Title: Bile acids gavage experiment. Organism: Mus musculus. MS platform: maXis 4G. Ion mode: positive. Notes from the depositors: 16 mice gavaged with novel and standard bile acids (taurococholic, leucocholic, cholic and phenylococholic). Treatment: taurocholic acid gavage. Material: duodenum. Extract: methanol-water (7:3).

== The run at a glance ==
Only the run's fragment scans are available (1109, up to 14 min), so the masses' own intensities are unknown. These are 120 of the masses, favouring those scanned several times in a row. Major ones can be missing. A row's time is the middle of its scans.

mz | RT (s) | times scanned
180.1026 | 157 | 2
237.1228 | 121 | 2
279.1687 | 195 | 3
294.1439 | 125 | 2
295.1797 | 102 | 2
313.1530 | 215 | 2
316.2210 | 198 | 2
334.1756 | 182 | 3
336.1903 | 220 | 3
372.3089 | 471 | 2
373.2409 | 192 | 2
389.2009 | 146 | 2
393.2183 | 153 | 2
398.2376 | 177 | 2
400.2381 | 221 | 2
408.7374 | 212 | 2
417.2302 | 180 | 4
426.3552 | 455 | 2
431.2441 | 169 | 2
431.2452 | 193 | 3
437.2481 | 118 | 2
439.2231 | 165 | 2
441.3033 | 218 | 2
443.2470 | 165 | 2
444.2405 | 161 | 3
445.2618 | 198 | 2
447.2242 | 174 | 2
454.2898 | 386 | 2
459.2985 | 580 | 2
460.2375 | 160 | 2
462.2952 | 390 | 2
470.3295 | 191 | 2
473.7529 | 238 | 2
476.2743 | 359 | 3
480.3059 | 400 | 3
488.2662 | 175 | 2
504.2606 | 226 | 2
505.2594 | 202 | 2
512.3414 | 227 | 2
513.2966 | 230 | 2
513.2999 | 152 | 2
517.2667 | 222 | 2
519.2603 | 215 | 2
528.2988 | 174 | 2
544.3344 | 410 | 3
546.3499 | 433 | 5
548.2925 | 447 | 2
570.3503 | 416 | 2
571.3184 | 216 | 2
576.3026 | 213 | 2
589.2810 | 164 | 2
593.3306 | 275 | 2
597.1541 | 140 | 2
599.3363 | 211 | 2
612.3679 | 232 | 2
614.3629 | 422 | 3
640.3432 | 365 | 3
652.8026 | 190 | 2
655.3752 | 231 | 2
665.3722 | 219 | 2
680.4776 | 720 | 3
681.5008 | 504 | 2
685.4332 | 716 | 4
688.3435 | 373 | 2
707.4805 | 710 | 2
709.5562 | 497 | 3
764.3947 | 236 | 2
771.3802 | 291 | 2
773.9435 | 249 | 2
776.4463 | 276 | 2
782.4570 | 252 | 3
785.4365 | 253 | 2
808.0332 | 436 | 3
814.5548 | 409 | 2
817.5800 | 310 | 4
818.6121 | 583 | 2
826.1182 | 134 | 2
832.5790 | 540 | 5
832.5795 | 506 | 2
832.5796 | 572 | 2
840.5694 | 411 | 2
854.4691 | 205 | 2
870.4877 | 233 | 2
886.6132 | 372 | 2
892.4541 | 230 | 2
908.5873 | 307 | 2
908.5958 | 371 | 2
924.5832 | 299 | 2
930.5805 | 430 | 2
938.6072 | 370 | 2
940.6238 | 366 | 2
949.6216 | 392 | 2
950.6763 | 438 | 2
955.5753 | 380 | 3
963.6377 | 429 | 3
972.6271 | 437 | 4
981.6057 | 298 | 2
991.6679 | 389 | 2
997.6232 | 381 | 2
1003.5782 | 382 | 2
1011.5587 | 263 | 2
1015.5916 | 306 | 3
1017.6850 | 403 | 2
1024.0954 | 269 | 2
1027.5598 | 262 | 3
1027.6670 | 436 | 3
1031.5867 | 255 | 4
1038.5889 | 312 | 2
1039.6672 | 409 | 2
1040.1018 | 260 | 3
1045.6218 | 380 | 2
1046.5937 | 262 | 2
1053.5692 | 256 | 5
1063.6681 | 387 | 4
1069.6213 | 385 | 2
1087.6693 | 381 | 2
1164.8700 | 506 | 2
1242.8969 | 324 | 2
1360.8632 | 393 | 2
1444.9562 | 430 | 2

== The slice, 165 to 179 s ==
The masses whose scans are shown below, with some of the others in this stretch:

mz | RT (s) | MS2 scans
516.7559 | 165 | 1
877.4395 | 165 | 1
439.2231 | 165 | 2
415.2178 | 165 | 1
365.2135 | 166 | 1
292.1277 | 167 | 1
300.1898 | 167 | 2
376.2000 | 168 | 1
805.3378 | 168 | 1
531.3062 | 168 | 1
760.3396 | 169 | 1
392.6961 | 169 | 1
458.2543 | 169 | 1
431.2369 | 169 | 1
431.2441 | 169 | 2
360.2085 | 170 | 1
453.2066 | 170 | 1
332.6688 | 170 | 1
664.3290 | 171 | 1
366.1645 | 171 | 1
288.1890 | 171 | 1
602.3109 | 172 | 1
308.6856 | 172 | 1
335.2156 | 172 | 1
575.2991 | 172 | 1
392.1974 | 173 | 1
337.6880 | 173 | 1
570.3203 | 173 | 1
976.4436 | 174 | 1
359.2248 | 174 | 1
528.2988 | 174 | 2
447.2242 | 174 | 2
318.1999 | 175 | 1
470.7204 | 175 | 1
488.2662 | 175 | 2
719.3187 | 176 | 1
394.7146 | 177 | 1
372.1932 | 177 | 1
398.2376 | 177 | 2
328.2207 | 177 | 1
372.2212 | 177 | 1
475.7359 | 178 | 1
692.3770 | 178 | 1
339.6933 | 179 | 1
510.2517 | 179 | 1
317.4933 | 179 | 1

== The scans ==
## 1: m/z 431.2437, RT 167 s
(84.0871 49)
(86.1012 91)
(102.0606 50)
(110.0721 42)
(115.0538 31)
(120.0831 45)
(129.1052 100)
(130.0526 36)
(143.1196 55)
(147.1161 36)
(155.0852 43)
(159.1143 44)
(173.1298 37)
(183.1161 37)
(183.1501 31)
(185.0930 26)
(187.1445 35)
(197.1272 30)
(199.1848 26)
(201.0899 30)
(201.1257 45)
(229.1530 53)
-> By mass alone: 155.0852 C12H11+, 147.1161 C11H15+, 115.0538 C9H7+. No confident formula. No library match.

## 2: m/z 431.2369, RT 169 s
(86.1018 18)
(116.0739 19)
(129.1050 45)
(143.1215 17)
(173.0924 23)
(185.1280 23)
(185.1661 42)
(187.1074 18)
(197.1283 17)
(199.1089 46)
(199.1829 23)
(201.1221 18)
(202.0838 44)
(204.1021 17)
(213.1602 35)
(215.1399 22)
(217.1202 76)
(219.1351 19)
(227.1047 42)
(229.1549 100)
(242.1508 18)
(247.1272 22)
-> By mass alone: 173.0924 C7H13N2O3+. Candidate ion formulas, none certain: C19H32N6NaO4+, score 0.24. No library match.

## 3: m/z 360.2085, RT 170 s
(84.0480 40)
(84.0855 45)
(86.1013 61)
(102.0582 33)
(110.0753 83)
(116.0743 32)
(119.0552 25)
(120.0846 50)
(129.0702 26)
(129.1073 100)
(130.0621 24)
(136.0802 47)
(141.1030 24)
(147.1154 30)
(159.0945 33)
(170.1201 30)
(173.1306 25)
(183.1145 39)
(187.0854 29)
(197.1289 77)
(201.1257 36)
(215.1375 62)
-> Ion formula probably C16H30N3O6+. This scan alone may not settle the call. Some main peaks are unassigned, so the spectrum may be mixed.

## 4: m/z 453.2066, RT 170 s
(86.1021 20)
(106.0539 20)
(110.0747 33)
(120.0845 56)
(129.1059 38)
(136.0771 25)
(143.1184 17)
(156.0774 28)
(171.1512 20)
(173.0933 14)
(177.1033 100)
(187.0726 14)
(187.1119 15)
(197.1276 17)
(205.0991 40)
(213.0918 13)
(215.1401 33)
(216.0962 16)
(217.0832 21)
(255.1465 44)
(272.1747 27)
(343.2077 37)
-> By mass alone: 143.1184 C7H15N2O+. No confident formula. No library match.

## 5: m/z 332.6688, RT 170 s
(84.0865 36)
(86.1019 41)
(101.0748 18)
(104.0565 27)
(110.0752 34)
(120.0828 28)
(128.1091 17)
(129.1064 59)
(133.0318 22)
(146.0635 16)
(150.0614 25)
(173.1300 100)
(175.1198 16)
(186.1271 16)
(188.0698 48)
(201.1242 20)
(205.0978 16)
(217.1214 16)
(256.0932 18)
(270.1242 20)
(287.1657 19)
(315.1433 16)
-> No confident formula. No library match.

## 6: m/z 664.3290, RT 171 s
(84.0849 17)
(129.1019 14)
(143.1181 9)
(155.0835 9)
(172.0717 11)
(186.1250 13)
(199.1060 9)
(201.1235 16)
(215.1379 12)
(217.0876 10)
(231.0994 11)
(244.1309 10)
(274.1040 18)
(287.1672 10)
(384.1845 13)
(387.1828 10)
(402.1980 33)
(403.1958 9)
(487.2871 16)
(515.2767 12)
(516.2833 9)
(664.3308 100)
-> By mass alone: 172.0717 C6H10N3O3+, 143.1181 C7H15N2O+. No confident formula. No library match.

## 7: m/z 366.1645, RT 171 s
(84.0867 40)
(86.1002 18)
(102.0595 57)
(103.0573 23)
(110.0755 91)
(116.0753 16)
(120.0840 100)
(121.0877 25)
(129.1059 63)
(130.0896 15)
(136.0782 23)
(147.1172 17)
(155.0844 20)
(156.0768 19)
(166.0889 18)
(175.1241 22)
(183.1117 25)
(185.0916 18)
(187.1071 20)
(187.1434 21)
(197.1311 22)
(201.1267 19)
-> Ion formula probably C17H24N3O6+. This scan alone may not settle the call. Some main peaks are unassigned, so the spectrum may be mixed.

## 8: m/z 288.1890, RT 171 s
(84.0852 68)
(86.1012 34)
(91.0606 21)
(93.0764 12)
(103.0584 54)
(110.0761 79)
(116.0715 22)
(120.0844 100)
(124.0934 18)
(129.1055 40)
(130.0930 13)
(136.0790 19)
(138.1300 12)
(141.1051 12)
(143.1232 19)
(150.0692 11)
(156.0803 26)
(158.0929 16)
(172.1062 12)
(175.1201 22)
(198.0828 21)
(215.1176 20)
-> No confident formula. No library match.

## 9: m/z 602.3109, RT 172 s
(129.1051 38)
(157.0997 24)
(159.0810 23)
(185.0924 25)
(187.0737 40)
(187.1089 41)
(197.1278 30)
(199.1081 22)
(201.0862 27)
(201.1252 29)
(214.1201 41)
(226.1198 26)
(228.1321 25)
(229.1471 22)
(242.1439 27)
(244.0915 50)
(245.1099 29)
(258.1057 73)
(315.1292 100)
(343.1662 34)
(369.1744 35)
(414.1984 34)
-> Ion C25H44N7O10+, likely [M+H]+ of C25H43N7O10; structure open. This scan alone may not settle the call. (p = 0.86).
Assigned peaks:
159.0810 = C11H11O+
185.0924 = C8H13N2O3+
187.0737 = C8H7N6+
197.1278 = C10H17N2O2+
199.1081 = C9H15N2O3+
201.1252 = C12H15N3+•
228.1321 = C8H16N6O2+•
229.1471 = C15H19NO+•
245.1099 = C5H17N4O7+
414.1984 = C17H28N5O7+

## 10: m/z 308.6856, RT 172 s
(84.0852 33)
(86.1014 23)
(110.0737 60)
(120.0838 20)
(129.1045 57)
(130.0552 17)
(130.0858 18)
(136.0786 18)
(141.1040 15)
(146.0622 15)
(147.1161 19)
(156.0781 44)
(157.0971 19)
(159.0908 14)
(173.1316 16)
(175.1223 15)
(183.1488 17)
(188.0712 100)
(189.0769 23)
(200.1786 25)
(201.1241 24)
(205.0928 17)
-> No confident formula. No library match.

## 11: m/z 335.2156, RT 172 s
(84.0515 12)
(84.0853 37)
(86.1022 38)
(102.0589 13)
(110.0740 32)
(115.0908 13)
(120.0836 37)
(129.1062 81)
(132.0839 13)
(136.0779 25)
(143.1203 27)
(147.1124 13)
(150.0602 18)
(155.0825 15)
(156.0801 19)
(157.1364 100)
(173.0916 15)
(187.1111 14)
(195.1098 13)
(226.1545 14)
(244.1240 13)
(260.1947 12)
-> By mass alone: 173.0916 C7H13N2O3+, 147.1124 C6H15N2O2+. No confident formula. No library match.

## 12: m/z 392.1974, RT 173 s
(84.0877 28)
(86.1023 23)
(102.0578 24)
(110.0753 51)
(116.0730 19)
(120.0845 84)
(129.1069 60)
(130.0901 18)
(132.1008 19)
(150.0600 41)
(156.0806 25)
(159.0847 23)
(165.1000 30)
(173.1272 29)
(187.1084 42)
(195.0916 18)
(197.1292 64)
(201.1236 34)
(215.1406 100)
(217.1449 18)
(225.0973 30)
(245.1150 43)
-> By mass alone: 156.0806 C11H10N+. No confident formula. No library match.

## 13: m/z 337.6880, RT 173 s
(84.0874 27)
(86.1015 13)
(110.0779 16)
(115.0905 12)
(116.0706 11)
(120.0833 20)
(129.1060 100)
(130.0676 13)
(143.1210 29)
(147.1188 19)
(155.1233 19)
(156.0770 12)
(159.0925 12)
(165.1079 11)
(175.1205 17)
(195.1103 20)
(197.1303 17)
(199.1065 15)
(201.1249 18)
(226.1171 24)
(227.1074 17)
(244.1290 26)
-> By mass alone: 116.0706 C5H10NO2+. No confident formula. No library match.

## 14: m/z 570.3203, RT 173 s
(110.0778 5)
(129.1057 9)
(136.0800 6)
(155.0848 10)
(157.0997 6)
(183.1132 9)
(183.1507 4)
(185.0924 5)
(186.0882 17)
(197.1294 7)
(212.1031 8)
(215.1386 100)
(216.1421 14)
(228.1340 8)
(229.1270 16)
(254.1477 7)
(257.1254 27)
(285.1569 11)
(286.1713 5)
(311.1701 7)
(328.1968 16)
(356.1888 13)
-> Ion C25H44N7O8+, likely [M+H]+ of C25H43N7O8; structure open. (p = 0.71).
Assigned peaks:
155.0848 = C12H11+
183.1132 = C9H15N2O2+
185.0924 = C8H13N2O3+
186.0882 = C7H12N3O3+
197.1294 = C10H17N2O2+
212.1031 = C9H14N3O3+
215.1386 = C10H19N2O3+
228.1340 = C10H18N3O3+
257.1254 = C10H17N4O4+
285.1569 = C12H21N4O4+
286.1713 = C8H24N5O6+
356.1888 = C10H26N7O7+

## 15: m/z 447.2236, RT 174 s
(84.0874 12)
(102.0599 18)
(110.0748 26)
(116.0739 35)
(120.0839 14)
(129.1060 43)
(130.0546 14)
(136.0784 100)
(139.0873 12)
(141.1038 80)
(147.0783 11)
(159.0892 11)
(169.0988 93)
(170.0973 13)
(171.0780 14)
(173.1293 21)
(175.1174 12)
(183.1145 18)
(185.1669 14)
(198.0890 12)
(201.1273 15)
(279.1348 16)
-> By mass alone: 170.0973 C12H12N+, 139.0873 C7H11N2O+. No confident formula. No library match.

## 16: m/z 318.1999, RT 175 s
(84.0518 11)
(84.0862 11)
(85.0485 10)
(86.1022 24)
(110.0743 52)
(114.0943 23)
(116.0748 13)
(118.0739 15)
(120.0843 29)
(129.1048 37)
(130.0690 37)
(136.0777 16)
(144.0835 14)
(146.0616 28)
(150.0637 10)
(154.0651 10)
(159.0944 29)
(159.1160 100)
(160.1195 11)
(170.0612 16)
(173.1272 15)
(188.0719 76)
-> Composition C14H28N3O5+; not identified further. This scan alone may not settle the call. Some main peaks are unassigned, so the spectrum may be mixed.

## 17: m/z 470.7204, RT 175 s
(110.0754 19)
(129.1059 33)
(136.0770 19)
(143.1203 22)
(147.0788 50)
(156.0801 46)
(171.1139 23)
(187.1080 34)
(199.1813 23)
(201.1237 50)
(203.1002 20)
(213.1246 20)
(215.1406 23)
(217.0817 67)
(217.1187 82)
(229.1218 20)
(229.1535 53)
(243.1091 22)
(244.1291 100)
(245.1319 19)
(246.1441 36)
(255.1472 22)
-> By mass alone: 156.0801 C11H10N+. No confident formula. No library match.

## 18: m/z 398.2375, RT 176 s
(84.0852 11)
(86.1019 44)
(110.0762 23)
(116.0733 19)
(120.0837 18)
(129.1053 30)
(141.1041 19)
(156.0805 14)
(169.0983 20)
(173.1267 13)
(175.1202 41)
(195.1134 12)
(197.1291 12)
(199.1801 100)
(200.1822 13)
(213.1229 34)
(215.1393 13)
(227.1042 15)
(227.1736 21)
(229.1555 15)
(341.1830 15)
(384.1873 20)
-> By mass alone: 156.0805 C11H10N+. No confident formula. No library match.

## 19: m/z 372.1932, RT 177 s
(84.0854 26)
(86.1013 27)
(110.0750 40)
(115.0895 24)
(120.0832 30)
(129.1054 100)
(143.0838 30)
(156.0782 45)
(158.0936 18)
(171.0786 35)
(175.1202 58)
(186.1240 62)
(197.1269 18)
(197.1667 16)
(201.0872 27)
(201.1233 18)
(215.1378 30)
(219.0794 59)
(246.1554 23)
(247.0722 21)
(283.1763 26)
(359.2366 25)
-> No confident formula. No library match.

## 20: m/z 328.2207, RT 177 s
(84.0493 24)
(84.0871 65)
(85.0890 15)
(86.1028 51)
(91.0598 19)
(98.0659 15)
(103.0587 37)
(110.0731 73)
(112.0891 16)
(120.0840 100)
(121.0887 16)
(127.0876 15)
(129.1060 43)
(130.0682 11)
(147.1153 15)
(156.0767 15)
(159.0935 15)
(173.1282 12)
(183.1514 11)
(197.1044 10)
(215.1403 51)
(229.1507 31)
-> Ion formula probably C16H30N3O4+. This scan alone may not settle the call. Some main peaks are unassigned, so the spectrum may be mixed.

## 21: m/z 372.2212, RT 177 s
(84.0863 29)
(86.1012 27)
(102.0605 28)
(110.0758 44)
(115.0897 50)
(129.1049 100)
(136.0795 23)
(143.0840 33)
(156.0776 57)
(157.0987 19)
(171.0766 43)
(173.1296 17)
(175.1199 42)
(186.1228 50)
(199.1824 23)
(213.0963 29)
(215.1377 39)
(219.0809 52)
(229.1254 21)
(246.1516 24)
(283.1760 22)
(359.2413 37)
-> By mass alone: 171.0766 C7H11N2O3+. No confident formula. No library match.

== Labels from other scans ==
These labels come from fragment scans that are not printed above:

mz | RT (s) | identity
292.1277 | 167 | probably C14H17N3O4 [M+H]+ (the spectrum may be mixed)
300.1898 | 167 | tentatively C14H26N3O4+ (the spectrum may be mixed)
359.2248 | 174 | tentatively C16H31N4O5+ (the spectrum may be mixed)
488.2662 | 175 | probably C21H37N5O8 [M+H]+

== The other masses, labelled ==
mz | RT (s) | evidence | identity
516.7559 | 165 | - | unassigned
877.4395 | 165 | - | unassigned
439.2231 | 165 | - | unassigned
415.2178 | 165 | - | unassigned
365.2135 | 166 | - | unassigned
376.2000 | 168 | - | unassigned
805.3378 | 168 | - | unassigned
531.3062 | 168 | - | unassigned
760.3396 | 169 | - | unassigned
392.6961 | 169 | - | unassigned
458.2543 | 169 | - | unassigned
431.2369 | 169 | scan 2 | unassigned
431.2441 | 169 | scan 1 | unassigned
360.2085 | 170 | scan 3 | tentatively C16H30N3O6+ (the spectrum may be mixed)
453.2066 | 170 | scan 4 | unassigned
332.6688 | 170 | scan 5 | unassigned
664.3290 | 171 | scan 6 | unassigned
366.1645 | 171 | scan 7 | tentatively C17H24N3O6+ (the spectrum may be mixed)
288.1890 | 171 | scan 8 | unassigned
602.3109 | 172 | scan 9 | probably C25H43N7O10 [M+H]+
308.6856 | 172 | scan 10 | unassigned
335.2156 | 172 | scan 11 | unassigned
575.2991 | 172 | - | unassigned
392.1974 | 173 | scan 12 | unassigned
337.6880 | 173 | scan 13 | unassigned
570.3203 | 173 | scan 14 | probably C25H43N7O8 [M+H]+
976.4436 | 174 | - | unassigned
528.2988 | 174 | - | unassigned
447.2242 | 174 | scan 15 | unassigned
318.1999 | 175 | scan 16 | probably C14H28N3O5+ (the spectrum may be mixed)
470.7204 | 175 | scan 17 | unassigned
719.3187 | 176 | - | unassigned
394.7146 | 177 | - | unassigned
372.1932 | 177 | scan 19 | unassigned
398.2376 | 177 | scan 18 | unassigned
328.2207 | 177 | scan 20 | tentatively C16H30N3O4+ (the spectrum may be mixed)
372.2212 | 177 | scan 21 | unassigned
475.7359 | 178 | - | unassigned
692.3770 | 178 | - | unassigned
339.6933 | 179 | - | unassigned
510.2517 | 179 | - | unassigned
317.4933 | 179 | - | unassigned